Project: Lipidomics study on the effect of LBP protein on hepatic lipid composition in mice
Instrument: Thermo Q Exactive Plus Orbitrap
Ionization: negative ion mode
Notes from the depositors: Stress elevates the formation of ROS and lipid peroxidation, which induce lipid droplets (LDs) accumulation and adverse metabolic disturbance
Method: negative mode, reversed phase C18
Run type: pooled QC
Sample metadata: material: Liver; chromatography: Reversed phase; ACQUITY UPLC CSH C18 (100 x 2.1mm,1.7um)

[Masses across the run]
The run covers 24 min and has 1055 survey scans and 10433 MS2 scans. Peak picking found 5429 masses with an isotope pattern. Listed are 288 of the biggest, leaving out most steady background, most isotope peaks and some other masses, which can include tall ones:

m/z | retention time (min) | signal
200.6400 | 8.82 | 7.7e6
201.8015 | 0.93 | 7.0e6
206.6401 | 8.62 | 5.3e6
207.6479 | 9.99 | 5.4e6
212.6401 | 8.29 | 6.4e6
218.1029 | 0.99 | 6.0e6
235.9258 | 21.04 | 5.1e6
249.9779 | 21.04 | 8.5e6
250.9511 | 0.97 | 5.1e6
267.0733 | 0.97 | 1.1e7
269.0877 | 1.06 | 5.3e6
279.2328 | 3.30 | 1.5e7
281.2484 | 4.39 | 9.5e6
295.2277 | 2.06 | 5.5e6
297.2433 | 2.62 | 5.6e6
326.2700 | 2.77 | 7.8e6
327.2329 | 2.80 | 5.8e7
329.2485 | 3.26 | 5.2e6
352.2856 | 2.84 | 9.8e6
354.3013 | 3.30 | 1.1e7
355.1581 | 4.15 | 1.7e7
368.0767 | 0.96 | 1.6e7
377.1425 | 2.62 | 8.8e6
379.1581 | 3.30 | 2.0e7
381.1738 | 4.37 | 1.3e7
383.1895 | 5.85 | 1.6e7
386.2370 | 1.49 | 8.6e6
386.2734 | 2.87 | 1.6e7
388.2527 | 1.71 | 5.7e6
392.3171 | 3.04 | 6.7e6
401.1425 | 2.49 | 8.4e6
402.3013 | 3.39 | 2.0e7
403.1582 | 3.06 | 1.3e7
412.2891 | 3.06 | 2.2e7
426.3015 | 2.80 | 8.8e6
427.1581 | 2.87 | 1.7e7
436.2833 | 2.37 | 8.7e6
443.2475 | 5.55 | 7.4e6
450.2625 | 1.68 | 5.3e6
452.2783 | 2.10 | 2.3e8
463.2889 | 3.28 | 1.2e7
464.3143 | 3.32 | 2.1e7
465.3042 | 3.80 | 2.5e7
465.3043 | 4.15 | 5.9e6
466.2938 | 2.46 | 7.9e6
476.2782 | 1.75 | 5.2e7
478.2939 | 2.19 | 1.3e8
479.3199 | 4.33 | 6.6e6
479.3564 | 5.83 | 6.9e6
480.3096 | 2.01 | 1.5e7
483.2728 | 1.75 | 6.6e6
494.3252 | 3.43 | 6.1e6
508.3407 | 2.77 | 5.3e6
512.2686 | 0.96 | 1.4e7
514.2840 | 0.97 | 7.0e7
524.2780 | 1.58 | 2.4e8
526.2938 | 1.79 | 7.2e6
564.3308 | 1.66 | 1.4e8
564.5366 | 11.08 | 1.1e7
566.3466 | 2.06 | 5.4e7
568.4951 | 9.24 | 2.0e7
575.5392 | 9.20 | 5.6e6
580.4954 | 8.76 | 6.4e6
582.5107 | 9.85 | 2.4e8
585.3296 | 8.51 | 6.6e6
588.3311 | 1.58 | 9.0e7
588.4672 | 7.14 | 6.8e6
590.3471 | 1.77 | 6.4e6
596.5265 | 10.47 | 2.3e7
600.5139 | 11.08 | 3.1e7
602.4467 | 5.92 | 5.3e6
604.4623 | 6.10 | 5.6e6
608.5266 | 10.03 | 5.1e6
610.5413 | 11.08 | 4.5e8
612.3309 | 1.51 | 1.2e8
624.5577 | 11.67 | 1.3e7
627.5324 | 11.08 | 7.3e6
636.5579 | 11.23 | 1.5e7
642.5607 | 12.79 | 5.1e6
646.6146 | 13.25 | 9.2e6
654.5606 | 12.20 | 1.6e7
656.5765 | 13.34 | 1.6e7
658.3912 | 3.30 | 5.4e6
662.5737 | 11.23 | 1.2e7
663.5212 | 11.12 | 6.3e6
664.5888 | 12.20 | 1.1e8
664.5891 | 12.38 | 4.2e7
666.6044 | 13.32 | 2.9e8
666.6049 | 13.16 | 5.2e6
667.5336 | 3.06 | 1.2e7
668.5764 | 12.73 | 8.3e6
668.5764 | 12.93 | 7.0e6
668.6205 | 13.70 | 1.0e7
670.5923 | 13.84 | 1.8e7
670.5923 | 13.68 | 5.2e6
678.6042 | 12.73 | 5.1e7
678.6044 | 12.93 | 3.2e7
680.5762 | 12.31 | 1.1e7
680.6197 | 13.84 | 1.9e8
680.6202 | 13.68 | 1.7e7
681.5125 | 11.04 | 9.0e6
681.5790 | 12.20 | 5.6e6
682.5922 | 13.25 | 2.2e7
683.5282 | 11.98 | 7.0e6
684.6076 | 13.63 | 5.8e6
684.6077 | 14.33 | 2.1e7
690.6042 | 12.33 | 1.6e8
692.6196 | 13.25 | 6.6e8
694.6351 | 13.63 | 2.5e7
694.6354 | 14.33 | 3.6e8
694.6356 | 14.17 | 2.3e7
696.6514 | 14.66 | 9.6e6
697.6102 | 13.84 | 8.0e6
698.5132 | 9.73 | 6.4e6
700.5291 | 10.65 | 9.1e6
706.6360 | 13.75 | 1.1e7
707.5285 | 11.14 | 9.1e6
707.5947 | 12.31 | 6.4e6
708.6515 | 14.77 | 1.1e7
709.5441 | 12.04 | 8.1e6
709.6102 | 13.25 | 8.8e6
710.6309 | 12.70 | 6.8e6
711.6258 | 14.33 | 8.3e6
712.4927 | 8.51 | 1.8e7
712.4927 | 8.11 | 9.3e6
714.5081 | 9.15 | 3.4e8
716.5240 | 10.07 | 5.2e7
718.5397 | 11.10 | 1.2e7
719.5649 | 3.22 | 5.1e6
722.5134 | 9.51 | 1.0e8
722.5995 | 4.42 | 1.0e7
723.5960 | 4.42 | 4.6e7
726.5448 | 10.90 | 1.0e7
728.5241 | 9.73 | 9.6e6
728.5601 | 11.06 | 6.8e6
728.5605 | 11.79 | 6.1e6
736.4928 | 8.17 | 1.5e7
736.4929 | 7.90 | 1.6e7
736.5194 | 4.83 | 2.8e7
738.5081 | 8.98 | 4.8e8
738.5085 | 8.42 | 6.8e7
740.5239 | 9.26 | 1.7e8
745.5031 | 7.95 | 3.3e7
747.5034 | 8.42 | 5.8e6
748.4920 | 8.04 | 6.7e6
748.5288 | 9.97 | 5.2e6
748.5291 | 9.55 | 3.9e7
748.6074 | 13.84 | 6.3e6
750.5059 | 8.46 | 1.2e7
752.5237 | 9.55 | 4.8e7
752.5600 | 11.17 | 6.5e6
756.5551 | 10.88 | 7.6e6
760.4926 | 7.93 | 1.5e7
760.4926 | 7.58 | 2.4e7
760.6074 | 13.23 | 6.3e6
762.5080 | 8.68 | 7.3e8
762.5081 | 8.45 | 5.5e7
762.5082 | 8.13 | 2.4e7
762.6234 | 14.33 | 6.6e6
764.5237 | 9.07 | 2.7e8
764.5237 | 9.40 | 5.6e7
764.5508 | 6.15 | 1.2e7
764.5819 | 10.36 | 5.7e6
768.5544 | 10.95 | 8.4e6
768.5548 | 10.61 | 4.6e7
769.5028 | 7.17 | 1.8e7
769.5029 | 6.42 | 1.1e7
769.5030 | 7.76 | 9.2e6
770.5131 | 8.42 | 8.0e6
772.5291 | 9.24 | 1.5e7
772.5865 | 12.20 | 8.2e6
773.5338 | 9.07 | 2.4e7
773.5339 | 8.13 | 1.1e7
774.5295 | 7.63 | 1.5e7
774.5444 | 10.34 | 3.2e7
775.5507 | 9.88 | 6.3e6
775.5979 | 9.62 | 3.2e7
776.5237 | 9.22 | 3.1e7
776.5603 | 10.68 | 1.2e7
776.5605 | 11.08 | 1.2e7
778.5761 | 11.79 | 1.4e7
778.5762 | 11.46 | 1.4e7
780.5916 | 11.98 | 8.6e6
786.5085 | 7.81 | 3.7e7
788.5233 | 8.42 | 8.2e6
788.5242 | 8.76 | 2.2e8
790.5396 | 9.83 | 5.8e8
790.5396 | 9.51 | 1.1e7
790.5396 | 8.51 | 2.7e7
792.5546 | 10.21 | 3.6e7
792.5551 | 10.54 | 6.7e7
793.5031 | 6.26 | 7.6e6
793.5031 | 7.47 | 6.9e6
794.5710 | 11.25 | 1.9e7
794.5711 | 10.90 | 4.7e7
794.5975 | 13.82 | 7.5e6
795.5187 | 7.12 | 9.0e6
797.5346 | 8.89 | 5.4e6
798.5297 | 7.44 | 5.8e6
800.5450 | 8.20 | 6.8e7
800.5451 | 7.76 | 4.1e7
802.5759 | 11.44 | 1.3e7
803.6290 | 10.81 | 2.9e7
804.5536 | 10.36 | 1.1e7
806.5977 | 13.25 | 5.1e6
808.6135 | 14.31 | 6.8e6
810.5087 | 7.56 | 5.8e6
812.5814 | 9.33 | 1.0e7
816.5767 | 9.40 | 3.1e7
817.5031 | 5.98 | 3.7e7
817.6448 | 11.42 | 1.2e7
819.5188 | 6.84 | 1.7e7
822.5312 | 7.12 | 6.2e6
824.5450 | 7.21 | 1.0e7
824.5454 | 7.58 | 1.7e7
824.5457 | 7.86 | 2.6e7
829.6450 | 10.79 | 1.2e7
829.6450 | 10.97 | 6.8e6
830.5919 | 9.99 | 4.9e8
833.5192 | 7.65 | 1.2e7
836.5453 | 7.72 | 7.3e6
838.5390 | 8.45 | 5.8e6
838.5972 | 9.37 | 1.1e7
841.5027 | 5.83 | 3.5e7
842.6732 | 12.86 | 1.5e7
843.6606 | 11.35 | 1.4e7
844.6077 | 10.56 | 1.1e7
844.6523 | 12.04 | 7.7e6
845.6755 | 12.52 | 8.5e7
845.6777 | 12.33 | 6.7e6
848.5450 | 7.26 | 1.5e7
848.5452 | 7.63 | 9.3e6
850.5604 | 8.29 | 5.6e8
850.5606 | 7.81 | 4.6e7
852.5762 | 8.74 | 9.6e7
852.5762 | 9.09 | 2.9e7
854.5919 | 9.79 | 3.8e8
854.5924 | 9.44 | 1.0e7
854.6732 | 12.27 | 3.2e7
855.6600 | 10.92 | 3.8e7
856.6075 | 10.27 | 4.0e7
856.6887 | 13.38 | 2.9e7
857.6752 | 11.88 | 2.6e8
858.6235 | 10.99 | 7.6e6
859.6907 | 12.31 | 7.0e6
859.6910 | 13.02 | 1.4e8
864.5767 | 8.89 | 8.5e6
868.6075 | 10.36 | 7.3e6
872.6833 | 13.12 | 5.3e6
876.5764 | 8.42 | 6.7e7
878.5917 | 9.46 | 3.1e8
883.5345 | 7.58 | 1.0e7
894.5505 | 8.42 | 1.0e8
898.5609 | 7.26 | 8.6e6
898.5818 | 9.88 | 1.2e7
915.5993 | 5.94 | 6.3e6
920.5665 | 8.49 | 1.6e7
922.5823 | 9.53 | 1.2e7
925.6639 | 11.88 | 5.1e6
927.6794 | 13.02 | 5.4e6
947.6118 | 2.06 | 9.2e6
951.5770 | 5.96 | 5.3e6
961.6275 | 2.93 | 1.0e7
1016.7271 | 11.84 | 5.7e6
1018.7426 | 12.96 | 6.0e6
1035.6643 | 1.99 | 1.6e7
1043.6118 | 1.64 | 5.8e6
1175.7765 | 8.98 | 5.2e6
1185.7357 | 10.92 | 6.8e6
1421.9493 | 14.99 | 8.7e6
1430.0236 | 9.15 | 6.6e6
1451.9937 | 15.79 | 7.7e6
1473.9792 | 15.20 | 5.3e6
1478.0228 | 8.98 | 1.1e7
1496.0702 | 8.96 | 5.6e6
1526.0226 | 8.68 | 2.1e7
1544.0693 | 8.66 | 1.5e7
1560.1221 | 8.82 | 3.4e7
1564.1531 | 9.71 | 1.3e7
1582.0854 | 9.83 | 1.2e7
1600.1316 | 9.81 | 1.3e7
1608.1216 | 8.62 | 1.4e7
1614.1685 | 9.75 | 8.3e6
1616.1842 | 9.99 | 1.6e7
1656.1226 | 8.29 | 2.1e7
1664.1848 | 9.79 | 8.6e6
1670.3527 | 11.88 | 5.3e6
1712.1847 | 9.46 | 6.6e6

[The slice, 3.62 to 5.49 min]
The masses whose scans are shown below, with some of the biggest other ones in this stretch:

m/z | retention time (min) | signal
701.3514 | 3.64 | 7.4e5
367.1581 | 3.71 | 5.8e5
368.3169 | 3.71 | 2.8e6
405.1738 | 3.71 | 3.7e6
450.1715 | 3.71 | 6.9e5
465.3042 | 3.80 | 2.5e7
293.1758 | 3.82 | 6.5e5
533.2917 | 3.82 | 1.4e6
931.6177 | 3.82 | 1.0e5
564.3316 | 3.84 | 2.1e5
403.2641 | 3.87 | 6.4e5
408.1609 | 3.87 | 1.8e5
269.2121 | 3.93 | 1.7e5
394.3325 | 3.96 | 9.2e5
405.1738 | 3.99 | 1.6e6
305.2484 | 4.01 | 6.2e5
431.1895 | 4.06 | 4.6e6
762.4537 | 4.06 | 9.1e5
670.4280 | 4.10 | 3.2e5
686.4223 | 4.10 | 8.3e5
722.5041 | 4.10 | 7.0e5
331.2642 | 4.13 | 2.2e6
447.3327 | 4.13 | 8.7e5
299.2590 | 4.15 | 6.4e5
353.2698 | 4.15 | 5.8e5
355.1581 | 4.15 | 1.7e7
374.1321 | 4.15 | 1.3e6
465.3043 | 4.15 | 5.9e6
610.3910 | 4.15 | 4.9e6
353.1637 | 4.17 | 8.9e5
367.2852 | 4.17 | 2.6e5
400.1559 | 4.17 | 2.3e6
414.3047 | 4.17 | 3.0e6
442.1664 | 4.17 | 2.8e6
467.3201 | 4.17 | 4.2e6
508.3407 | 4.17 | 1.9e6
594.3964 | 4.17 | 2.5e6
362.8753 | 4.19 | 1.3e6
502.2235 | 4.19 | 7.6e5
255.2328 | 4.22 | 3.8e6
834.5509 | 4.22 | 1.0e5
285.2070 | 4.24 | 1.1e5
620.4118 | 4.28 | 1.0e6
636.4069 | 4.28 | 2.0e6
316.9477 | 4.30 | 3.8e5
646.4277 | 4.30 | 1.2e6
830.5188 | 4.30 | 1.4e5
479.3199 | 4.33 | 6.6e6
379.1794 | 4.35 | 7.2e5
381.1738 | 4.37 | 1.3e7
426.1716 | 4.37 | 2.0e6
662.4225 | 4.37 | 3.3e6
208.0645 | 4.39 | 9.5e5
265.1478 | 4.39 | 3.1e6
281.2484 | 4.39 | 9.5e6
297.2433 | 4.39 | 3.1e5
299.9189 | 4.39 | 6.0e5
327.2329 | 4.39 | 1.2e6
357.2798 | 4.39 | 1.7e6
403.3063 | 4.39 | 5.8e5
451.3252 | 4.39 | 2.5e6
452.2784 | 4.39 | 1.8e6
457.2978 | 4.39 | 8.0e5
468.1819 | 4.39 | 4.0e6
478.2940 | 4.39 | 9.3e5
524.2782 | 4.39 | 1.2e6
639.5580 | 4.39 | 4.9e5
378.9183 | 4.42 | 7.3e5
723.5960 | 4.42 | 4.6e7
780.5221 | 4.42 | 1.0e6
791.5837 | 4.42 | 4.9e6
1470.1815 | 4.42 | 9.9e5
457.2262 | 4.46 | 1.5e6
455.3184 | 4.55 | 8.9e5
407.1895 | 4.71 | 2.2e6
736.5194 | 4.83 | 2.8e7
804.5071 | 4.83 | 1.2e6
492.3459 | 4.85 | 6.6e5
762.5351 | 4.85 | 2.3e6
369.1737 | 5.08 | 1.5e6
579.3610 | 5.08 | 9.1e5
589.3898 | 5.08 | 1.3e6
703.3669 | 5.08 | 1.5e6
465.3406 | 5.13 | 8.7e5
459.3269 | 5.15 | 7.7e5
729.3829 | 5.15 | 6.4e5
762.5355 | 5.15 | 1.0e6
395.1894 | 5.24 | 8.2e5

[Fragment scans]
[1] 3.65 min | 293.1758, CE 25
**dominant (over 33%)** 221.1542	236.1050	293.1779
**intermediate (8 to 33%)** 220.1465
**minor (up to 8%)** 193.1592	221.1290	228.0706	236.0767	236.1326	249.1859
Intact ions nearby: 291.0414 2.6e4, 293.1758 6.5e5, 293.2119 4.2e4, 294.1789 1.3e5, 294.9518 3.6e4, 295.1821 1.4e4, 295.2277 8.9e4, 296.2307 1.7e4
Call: Ion formula C17H25O4-; adduct and structure open. Confidence 1.00.
Assigned peaks: 293.1779 precursor; 236.1050 C13H16O4-•; 221.1542 C14H21O2-; 220.1465 C14H20O2-•; 193.1592 C13H21O-

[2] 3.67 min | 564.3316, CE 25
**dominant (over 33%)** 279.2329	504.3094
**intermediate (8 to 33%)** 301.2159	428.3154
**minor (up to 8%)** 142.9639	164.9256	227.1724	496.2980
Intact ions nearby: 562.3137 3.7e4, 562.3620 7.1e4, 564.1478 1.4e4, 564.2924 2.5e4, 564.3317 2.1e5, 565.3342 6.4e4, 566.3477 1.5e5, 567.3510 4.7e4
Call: Level 3: LPC 18:2 | C26H50NO7P | [M+HCOO]-.
Assigned peaks: 504.3094 C25H47NO7P-; 428.3154 C20H47NO6P-; 279.2329 C18H31O2-

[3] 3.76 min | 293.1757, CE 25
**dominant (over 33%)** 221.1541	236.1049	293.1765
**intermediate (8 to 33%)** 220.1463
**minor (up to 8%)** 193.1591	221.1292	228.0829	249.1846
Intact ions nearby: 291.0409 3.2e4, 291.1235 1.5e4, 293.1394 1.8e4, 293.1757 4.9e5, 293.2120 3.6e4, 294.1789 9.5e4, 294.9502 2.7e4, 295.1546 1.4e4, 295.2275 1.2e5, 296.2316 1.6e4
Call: Ion formula C17H25O4-; adduct and structure open. Confidence 1.00.
Assigned peaks: 293.1765 precursor; 236.1049 C13H16O4-•; 221.1541 C14H21O2-; 220.1463 C14H20O2-•; 193.1591 C13H21O-

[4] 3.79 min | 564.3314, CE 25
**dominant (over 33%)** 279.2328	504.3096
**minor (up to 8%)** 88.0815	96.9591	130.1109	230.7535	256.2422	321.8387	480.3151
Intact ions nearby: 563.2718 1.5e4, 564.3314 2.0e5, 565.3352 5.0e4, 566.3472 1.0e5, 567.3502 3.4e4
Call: LPC 18:2, C26H50NO7P, [M+HCOO]-; lysophosphatidylcholine by its class-specific fragments.
Assigned peaks: 504.3096 C25H47NO7P-; 279.2328 C18H31O2-

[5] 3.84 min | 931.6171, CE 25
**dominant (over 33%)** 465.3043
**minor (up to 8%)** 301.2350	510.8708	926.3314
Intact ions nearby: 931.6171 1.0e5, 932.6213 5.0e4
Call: Tentative composition C54H91O8S2-. Another ion of the same compound would help confirm this. Confidence 0.82.
Assigned peaks: 465.3043 C27H45O4S-

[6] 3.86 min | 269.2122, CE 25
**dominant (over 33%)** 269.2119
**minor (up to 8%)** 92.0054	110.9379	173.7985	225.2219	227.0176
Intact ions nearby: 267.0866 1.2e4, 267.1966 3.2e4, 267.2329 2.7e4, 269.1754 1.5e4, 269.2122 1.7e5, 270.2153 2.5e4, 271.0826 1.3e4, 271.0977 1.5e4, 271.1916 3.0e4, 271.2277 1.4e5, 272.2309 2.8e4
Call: Tentative composition C16H29O3-. This scan alone may not settle the call.

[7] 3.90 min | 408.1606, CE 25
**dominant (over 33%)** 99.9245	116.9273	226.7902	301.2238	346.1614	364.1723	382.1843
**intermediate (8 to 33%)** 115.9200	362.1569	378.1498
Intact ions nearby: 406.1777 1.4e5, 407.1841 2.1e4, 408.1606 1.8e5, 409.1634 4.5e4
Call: Likely iron adduct ion: FeC17H35NO4Cl-. Confidence 0.56.

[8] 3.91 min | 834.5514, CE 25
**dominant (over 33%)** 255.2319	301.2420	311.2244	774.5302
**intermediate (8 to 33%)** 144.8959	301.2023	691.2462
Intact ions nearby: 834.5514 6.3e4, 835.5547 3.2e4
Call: Probably PC 34:2;O2, C42H80NO10P, as [M+HCOO]-. Confidence 0.85.
Assigned peaks: 774.5302 C41H77NO10P-; 311.2244 C21H29NO-•; 301.2023 C16H29O5-; 255.2319 C16H31O2-

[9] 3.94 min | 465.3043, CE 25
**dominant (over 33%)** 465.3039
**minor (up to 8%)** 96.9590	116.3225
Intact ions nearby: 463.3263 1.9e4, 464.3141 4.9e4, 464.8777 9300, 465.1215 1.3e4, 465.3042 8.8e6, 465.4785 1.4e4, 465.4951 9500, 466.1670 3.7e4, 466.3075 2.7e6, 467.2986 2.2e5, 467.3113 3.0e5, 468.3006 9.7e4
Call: Ion formula C27H45O4S-; adduct and structure open. This scan alone may not settle the call.

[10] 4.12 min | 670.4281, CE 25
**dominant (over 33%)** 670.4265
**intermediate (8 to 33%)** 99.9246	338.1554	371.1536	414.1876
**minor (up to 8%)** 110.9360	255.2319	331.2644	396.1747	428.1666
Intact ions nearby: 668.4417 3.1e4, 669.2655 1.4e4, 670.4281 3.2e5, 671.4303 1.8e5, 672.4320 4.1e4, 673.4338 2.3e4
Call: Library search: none. Formula candidates: C34H60N3O10-, score 0.28.

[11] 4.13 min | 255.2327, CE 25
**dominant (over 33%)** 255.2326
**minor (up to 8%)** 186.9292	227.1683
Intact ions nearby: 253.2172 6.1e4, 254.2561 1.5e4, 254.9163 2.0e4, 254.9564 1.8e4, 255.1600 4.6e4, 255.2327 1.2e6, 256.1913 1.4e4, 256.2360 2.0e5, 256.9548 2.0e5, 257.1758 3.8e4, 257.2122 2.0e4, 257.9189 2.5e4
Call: Reads as inorganic or metal-containing ion. This scan alone may not settle the call. Confidence 0.78.

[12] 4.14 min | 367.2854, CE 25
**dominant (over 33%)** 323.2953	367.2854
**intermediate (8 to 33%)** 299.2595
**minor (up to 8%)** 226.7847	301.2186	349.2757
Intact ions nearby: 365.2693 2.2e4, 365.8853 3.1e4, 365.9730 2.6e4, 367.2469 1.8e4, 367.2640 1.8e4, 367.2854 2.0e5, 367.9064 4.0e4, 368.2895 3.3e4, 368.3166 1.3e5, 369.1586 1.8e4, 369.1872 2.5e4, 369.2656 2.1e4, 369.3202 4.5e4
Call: Tentatively the lipid FA 22:2;O2 (C22H40O4, [M-H]-). Confidence 0.60.
Assigned peaks: 367.2854 precursor; 323.2953 C21H39O2-; 299.2595 C18H35O3-

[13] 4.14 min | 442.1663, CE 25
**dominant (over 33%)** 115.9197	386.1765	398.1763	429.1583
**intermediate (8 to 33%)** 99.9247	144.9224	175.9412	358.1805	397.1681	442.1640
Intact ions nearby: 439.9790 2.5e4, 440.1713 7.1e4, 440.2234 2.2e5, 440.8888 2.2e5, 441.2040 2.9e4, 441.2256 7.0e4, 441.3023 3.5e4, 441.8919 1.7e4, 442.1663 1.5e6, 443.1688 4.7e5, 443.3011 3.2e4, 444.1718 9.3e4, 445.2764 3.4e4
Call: Likely iron adduct ion: FeC17H37NO6Cl-. Confidence 0.51.

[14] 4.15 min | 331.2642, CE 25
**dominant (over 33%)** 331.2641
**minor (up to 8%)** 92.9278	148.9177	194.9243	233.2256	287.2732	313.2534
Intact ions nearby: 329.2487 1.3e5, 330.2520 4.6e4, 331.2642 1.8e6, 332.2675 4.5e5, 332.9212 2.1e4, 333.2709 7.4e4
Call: Likely formula C22H36O2 ([M-H]-, ion C22H35O2-). This scan alone may not settle the call. Confidence 0.89.
Assigned peaks: 331.2641 precursor; 313.2534 C22H33O-; 287.2732 C21H35-

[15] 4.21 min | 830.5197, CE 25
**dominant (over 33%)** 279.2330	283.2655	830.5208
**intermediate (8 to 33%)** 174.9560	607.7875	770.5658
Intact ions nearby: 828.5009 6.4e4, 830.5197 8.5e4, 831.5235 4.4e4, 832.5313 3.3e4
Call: Tentative composition C43H77NO12P-. This scan alone may not settle the call.

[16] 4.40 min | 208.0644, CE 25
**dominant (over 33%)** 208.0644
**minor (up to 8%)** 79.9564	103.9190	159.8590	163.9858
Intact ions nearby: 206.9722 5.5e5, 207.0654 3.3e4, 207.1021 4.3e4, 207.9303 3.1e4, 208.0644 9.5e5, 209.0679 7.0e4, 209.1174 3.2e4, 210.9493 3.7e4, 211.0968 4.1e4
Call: Tentative composition C7H14NO4S-. This scan alone may not settle the call.

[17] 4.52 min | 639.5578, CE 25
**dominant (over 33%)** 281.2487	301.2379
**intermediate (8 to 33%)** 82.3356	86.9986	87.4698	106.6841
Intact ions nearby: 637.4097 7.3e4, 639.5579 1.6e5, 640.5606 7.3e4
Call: Tentative composition C39H75O6-.
Assigned peaks: 301.2379 C17H33O4-; 281.2487 C18H33O2-

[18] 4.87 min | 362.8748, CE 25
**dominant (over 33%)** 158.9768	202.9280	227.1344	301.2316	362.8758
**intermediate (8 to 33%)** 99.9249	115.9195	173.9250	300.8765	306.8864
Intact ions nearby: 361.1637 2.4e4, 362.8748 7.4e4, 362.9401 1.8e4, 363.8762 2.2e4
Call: Reads as inorganic or metal-containing ion. Confidence 0.80.

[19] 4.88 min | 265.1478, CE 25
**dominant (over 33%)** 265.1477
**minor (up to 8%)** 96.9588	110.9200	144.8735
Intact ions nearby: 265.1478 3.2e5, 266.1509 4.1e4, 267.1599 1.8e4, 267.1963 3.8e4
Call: Tentative composition C12H25O4S-.

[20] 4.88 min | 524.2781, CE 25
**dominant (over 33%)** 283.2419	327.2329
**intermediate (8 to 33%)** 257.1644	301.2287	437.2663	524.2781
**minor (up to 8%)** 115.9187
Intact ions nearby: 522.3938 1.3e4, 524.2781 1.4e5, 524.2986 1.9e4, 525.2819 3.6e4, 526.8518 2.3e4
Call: Likely formula C27H44NO7P ([M-H]-, ion C27H43NO7P-). Confidence 0.95.
Assigned peaks: 524.2781 precursor; 327.2329 C22H31O2-; 283.2419 C21H31-

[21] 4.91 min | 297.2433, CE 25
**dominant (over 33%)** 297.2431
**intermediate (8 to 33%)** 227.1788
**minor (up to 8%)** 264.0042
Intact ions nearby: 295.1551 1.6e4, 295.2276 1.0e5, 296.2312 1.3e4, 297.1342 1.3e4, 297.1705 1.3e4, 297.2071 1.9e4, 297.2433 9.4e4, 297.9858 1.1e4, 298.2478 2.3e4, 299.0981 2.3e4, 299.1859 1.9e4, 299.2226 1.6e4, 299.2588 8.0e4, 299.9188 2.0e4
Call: Tentative composition C18H33O3-. This scan alone may not settle the call.

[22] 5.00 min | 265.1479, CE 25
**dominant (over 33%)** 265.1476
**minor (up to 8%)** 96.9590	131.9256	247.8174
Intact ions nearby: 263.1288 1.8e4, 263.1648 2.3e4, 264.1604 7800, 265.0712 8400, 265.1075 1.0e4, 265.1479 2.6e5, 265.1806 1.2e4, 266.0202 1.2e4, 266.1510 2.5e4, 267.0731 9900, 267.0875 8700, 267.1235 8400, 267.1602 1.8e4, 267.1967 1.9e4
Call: Tentative composition C12H25O4S-.

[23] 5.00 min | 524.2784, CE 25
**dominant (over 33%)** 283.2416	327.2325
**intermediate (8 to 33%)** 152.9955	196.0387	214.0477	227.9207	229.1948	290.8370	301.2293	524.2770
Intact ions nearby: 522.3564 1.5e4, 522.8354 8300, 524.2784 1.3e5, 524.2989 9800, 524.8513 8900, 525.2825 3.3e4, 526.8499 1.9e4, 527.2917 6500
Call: LPE 22:6, C27H44NO7P, [M-H]-; lysophosphatidylethanolamine by its class-specific fragments. Double-bond position and branching are not determined.
Assigned peaks: 524.2770 precursor; 327.2325 C22H31O2-; 214.0477 C5H13NO6P-; 196.0387 C5H11NO5P-; 152.9955 C3H6O5P-

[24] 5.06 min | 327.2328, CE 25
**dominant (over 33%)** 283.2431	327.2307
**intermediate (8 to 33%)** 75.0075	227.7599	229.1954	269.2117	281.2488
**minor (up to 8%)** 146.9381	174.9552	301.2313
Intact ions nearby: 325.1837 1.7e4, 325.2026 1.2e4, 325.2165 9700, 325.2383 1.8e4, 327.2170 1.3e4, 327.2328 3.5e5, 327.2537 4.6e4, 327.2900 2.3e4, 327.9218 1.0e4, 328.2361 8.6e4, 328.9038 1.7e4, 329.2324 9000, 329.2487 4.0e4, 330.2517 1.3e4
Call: Ion formula C22H31O2-; adduct and structure open. May be an in-source fragment. Confidence 0.99.
Assigned peaks: 327.2307 precursor; 283.2431 C21H31-; 229.1954 C17H25-

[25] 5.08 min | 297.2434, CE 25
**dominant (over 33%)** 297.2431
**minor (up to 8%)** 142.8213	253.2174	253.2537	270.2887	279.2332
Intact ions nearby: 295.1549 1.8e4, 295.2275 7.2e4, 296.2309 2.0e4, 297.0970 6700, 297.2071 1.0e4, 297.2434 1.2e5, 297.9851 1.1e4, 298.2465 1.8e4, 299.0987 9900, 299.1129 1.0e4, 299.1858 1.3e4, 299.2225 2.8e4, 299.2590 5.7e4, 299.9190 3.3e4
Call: Ion formula C18H33O3-; adduct and structure open. Confidence 1.00.
Assigned peaks: 297.2431 precursor; 279.2332 C18H31O2-; 253.2537 C17H33O-; 253.2174 C16H29O2-

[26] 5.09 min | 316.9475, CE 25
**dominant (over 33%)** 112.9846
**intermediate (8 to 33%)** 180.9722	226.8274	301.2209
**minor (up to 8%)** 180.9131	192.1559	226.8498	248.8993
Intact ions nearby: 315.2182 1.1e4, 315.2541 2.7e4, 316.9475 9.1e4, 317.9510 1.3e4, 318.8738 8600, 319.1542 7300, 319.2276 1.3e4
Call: Reads as inorganic or metal-containing ion. Confidence 0.80.

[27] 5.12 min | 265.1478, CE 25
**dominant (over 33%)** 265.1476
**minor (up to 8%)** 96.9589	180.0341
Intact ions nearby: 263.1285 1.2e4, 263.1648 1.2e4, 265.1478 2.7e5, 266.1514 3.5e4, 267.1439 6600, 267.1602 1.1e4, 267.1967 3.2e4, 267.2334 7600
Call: Ion formula C12H25O4S-; adduct and structure open. This scan alone may not settle the call.

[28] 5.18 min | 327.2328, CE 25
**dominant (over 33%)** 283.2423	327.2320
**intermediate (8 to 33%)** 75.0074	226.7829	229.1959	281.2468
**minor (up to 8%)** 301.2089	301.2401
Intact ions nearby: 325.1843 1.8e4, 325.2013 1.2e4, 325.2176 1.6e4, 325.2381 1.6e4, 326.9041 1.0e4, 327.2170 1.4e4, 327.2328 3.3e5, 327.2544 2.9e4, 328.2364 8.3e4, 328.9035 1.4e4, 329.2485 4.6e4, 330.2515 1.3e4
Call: Tentative composition C22H31O2-. May be an in-source fragment. Confidence 0.65.
Assigned peaks: 327.2320 precursor; 283.2423 C21H31-; 229.1959 C17H25-

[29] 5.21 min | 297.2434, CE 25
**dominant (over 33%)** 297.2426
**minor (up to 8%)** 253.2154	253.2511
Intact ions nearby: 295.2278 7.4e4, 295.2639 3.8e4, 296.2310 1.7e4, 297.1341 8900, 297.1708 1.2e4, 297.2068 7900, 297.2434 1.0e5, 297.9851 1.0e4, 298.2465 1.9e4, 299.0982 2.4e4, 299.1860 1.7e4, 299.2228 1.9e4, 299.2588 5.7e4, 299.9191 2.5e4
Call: Tentative composition C18H33O3-. This scan alone may not settle the call.

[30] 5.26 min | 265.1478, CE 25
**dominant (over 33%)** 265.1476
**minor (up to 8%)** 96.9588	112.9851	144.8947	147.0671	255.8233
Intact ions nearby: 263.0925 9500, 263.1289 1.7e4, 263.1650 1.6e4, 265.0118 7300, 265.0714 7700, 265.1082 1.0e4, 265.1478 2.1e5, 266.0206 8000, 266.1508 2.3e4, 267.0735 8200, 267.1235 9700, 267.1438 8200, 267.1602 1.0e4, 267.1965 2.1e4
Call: Ion formula C12H25O4S-; adduct and structure open. This scan alone may not settle the call.

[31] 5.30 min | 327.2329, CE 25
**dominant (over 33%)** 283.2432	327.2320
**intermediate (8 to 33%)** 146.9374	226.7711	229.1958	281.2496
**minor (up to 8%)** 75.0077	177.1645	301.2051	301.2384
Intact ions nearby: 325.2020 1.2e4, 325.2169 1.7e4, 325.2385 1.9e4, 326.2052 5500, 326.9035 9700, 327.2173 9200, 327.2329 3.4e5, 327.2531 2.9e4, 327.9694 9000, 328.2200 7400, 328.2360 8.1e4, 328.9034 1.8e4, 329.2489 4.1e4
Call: Ion formula C22H31O2-; adduct and structure open. May be an in-source fragment. Confidence 0.99.
Assigned peaks: 327.2320 precursor; 283.2432 C21H31-; 229.1958 C17H25-; 177.1645 C13H21-

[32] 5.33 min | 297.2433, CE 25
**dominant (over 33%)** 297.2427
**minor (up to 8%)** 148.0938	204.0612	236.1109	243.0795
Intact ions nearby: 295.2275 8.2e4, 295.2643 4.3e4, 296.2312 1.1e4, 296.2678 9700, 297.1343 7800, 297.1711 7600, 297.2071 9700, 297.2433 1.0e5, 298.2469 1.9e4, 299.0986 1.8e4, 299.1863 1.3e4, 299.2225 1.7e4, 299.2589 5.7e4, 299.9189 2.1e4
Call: Tentative composition C18H33O3-. This scan alone may not settle the call.

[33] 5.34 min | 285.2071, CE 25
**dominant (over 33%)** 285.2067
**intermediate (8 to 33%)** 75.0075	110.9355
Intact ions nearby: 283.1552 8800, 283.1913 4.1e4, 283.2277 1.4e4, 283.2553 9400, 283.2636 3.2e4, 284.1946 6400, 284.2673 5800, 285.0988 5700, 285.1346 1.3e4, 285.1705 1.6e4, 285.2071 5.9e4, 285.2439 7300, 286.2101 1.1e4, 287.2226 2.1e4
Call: Ion formula C16H29O4-; adduct and structure open. This scan alone may not settle the call.

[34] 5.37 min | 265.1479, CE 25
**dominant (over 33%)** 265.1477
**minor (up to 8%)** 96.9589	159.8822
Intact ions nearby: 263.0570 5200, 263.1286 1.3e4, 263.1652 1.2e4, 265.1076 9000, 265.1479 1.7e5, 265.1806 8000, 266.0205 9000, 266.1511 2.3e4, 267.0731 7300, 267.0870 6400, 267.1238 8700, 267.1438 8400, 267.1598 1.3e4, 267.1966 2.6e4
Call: Tentative composition C12H25O4S-. This scan alone may not settle the call.

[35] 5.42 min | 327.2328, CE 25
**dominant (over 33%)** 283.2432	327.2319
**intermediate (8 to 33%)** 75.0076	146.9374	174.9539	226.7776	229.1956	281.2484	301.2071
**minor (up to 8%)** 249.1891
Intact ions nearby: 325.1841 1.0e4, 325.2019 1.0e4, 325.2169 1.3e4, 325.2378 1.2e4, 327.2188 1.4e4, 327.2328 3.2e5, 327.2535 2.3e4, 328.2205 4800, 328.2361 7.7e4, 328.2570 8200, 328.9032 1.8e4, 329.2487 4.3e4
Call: Ion formula C22H31O2-; adduct and structure open. May be an in-source fragment.

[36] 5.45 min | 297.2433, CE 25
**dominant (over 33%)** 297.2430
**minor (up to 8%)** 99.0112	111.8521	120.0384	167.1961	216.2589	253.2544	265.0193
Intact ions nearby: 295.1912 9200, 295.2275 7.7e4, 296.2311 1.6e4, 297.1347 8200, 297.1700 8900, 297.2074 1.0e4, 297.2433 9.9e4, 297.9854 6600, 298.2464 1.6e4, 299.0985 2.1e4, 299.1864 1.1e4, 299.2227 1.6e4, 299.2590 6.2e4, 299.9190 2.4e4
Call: Tentative composition C18H33O3-.

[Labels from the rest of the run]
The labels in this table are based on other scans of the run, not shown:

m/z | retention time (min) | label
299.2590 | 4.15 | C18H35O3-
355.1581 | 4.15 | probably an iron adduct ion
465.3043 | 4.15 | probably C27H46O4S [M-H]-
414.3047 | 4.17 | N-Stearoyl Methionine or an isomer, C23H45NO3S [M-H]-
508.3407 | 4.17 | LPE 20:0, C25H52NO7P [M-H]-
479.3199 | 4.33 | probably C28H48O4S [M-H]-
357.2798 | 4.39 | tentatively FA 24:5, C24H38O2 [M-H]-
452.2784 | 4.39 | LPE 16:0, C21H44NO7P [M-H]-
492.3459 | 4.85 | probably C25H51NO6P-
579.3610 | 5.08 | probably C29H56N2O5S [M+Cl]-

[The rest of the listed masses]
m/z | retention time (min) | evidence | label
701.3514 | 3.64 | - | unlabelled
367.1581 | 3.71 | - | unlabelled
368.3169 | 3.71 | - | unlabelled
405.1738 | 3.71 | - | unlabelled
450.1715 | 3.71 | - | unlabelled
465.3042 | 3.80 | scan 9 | probably C27H45O4S-, which with 533.2917 and 931.6177 fits [M-H]- of C27H46O4S
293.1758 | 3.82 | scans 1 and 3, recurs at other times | C17H25O4- (perhaps background, or a peak's tail)
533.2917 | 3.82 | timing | probably [M-H+HCOONa]- of the molecule that gives 465.3042 (C27H46O4S)
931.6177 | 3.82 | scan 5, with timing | probably [2M-H]- of the molecule that gives 465.3042 (C27H46O4S)
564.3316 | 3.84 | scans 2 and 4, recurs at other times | LPC 18:2, C26H50NO7P [M+HCOO]- (perhaps background, or a peak's tail)
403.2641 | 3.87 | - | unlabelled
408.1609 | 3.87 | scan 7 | probably an iron adduct ion
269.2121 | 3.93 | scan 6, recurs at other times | tentatively C16H29O3- (perhaps background, or a peak's tail)
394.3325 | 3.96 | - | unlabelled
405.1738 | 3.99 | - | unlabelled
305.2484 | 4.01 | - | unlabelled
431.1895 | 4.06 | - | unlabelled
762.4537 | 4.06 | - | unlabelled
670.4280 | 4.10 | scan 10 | unlabelled
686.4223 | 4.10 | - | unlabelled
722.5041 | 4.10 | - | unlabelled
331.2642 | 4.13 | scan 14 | probably C22H36O2 [M-H]-
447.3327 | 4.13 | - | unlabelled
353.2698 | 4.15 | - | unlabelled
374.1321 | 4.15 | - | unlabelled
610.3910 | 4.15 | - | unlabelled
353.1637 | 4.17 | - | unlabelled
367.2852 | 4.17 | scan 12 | tentatively FA 22:2;O2, C22H40O4 [M-H]-
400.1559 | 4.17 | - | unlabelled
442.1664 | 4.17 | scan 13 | probably an iron adduct ion
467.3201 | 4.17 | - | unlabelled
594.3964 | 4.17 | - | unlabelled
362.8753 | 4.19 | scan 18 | probably an inorganic or metal-containing ion
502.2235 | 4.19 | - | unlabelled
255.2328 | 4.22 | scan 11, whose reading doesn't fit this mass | unlabelled
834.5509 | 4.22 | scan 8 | likely PC 34:2;O2, C42H80NO10P [M+HCOO]-
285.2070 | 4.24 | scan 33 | probably C16H29O4-
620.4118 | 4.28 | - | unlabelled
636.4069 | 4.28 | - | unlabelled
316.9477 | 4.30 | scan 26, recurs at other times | probably an inorganic or metal-containing ion (perhaps background, or a peak's tail)
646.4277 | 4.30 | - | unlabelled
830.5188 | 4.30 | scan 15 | tentatively C43H77NO12P-
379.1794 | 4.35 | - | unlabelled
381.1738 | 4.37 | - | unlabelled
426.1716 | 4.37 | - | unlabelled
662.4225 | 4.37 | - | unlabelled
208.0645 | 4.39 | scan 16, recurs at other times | tentatively C7H14NO4S- (perhaps background, or a peak's tail)
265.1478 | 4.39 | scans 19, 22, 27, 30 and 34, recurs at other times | tentatively C12H25O4S- (perhaps background, or a peak's tail)
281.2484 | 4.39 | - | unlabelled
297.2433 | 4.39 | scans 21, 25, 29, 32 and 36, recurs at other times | tentatively C18H33O3- (perhaps background, or a peak's tail)
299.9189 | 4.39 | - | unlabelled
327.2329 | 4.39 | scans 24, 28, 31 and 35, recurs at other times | C22H31O2- (perhaps background, or a peak's tail)
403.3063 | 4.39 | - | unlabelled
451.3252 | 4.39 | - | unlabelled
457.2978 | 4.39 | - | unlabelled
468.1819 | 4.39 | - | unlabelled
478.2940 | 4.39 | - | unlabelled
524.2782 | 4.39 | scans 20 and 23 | LPE 22:6, C27H44NO7P [M-H]-
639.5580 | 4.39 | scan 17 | tentatively C39H75O6-
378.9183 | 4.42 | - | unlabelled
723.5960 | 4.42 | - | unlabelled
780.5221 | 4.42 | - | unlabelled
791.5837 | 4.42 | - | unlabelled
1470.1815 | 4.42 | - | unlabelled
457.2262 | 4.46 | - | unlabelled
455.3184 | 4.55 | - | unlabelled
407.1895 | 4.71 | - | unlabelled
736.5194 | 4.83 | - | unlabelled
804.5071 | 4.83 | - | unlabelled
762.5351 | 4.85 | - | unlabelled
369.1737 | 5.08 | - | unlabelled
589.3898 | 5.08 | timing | probably [M+HCOO]- of the molecule that gives 579.3610 (C29H56N2O5S)
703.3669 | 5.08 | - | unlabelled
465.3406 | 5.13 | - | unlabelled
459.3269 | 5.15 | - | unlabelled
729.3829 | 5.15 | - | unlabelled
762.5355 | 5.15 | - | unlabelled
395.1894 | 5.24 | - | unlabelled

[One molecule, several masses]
- At 3.80 min, 3 masses probably come from one molecule, C27H46O4S: 465.3042 [M-H]-, 533.2917 [M-H+HCOONa]- and 931.6177 [2M-H]-.
- At 5.08 min, 2 masses probably come from one molecule, C29H56N2O5S: 579.3610 [M+Cl]- and 589.3898 [M+HCOO]-.